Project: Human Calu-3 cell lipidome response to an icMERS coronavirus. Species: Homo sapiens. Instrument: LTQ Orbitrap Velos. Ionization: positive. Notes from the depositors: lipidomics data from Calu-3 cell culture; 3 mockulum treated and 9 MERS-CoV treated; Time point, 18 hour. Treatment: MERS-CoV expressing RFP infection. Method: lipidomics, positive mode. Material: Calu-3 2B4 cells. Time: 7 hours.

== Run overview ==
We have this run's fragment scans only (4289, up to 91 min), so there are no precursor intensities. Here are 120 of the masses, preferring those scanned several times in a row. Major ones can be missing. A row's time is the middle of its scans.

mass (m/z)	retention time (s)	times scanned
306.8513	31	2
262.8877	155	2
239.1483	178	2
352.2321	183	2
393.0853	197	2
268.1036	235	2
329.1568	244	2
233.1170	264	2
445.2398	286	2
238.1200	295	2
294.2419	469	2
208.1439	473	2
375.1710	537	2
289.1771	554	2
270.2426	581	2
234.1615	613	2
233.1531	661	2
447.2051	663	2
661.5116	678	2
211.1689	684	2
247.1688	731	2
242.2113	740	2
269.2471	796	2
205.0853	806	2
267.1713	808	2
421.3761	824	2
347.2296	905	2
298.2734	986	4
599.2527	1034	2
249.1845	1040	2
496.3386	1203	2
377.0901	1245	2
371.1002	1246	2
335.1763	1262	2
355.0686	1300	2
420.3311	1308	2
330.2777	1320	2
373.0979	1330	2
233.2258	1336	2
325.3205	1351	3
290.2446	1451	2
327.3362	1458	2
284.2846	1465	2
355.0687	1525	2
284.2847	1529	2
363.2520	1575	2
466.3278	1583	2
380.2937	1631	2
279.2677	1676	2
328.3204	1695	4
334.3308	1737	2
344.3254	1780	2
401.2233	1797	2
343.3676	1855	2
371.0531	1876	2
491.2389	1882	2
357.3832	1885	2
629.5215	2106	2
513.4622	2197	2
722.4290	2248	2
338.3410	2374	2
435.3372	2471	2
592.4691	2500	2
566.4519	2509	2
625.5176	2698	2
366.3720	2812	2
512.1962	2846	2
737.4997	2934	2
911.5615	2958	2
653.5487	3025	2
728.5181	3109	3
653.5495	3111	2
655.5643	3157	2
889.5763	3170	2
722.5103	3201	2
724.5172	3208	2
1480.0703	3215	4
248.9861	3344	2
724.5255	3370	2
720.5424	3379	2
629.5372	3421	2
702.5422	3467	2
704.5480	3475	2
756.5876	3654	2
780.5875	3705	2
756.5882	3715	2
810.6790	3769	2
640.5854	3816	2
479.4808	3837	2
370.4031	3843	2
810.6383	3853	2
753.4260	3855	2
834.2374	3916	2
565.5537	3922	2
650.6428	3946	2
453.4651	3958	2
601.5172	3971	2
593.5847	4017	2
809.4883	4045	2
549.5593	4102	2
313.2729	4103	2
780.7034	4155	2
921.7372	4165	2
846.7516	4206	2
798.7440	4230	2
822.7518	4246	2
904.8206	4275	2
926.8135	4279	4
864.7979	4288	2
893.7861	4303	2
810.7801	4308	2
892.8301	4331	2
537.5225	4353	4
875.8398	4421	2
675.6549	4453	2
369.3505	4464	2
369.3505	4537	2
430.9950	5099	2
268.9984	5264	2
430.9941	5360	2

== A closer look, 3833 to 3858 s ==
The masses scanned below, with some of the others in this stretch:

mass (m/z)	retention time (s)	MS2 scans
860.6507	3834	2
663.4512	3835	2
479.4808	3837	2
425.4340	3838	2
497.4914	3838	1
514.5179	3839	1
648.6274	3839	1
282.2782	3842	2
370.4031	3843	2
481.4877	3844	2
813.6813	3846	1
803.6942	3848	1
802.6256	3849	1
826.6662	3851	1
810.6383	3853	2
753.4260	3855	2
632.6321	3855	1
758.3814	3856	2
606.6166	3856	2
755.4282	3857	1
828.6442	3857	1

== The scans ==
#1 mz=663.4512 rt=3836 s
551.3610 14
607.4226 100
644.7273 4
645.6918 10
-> The ion is C42H64O4P+. This scan alone may not settle the call.

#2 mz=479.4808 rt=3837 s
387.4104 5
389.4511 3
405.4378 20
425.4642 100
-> Ion formula probably C32H63O2+. This scan alone may not settle the call. Much of the strong signal is not assigned to this ion.

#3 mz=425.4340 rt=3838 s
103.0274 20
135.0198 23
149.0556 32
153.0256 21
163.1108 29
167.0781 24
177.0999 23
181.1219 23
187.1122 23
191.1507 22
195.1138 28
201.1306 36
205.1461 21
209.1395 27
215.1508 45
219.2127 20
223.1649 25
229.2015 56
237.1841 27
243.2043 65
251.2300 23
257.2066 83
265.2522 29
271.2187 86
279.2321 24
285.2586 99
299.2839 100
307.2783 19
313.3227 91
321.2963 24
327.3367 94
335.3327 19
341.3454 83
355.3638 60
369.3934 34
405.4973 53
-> Ion formula probably C28H57O2+. Much of the strong signal is not assigned to this ion.

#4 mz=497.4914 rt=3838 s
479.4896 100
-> Ion formula probably C32H65O3+.

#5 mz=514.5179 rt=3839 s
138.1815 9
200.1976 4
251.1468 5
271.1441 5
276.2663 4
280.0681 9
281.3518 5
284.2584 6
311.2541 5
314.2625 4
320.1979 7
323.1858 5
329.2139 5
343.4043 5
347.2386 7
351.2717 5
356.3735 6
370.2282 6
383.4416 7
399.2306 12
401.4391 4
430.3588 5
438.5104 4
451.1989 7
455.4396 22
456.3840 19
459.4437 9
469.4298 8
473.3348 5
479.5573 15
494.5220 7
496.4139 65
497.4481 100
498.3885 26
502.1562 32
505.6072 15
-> Ion formula probably C32H68NO3+. This scan alone may not settle the call. Much of the strong signal is not assigned to this ion.

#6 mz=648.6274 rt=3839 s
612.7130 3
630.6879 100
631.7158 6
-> The ion is C42H82NO3+. This scan alone may not settle the call. Much of the strong signal is not assigned to this ion.

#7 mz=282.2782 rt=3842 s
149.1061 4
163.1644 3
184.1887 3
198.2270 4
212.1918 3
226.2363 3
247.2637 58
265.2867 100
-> Ion formula probably C18H36NO+. Much of the strong signal is not assigned to this ion.

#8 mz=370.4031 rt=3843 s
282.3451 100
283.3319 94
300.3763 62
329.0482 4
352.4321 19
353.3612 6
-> The ion is C24H52NO+. This scan alone may not settle the call. Much of the strong signal is not assigned to this ion.

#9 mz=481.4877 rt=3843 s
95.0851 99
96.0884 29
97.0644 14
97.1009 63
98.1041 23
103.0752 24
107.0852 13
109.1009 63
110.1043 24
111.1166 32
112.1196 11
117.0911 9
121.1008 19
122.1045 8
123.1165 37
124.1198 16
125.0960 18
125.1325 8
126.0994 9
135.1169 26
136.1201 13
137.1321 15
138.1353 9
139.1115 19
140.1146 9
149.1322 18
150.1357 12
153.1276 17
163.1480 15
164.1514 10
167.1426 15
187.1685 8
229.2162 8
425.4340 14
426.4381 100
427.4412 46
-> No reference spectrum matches. Formula: undetermined. Low-mass fragments fit 163.1480 C12H19+, 153.1276 C10H17O+, 149.1322 C11H17+, 139.1115 C9H15O+, 137.1321 C10H17+, 135.1169 C10H15+, 125.1325 C9H17+, 125.0960 C8H13O+, 123.1165 C9H15+, 121.1008 C9H13+, 117.0911 C6H13O2+, 111.1166 C8H15+, 109.1009 C8H13+, 107.0852 C8H11+, 103.0752 C5H11O2+, 97.1009 C7H13+, 95.0851 C7H11+.

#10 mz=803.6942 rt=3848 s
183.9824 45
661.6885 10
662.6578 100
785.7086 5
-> A weak lead: PE-Cer 44:0;O2, C46H95N2O6P, [M+H]+. This scan alone may not settle the call. Confidence 0.57.

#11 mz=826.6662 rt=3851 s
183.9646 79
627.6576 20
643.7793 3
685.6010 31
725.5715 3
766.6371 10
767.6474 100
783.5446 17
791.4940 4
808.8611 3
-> Ion formula probably C48H93NO7P+. Another ion of the same compound would help confirm this. Confidence 0.61.
Annotated peaks: m/z 183.9646 C2H3NO7P+

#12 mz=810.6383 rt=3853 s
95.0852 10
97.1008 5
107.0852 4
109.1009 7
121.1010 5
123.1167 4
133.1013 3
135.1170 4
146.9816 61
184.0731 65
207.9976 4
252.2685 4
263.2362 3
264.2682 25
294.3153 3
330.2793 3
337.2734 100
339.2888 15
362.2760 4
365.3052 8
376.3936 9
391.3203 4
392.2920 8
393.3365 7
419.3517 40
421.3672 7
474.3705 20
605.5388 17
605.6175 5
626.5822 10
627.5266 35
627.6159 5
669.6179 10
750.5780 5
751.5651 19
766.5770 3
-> Ion formula probably C47H89NO7P+. Confidence 0.59.
Annotated peaks: m/z 95.0852 C7H11+; m/z 97.1008 C7H13+; m/z 109.1009 C8H13+; m/z 121.1010 C9H13+; m/z 184.0731 C5H15NO4P+; m/z 264.2682 C18H34N+; m/z 337.2734 C21H37O3+; m/z 339.2888 C21H39O3+; m/z 365.3052 C23H41O3+; m/z 376.3936 C26H50N+; m/z 391.3203 C25H43O3+; m/z 392.2920 C20H43NO4P+; m/z 393.3365 C25H45O3+; m/z 419.3517 C27H47O3+; m/z 421.3672 C27H49O3+; m/z 474.3705 C26H53NO4P+; m/z 669.6179 C45H81O3+; m/z 750.5780 C44H81NO6P+ loss of C3H8O; m/z 751.5651 C44H80O7P+ loss of C3H9N

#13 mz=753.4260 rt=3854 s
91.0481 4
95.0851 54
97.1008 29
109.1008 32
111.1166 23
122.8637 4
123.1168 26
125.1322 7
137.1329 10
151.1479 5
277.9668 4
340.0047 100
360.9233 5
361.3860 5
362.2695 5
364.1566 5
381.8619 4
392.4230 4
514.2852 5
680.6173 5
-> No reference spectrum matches. Formula: undetermined. Low-mass fragments fit 137.1329 C10H17+, 125.1322 C9H17+, 123.1168 C9H15+, 111.1166 C8H15+, 109.1008 C8H13+, 97.1008 C7H13+, 95.0851 C7H11+.

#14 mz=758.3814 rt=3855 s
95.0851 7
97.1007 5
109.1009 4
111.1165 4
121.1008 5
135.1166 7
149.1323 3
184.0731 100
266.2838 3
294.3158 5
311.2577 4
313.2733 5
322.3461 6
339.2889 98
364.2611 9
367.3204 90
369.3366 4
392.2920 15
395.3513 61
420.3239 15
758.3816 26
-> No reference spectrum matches. Formula: undetermined. Low-mass fragments fit 135.1166 C10H15+, 121.1008 C9H13+, 95.0851 C7H11+.

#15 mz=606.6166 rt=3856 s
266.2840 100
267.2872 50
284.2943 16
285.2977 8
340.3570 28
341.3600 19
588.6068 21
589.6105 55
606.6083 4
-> Ion C40H80NO2+, likely [M+H]+ of C40H79NO2; structure open. Confidence 0.89.
Annotated peaks: m/z 266.2840 C18H36N+; m/z 284.2943 C18H38NO+; m/z 340.3570 C22H46NO+; m/z 588.6068 C40H78NO+ loss of H2O

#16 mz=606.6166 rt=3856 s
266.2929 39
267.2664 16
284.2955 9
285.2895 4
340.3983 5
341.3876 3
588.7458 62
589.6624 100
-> The ion is C40H80NO2+. This scan alone may not settle the call. Much of the strong signal is not assigned to this ion.

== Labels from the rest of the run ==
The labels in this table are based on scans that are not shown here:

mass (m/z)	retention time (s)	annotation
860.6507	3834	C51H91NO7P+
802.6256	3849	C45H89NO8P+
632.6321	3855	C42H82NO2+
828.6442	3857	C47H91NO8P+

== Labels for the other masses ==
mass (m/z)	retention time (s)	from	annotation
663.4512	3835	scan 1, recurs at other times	probably C42H64O4P+ (perhaps background, or a peak's tail)
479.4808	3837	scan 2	tentatively C32H63O2+ (the spectrum may be mixed)
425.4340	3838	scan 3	tentatively C28H57O2+ (the spectrum may be mixed)
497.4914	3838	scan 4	tentatively C32H65O3+
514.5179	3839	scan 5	tentatively C32H68NO3+ (the spectrum may be mixed)
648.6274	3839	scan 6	probably C42H82NO3+ (the spectrum may be mixed)
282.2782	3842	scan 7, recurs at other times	tentatively C18H36NO+ (the spectrum may be mixed) (perhaps background, or a peak's tail)
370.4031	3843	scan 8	probably C24H52NO+ (the spectrum may be mixed)
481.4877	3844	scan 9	unknown
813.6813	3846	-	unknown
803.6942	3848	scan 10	tentatively PE-Cer 44:0;O2, C46H95N2O6P [M+H]+
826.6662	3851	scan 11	tentatively C48H93NO7P+
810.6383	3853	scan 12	tentatively C47H89NO7P+
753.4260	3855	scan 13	unknown
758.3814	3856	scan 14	unknown
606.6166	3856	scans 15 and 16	probably C40H79NO2 [M+H]+
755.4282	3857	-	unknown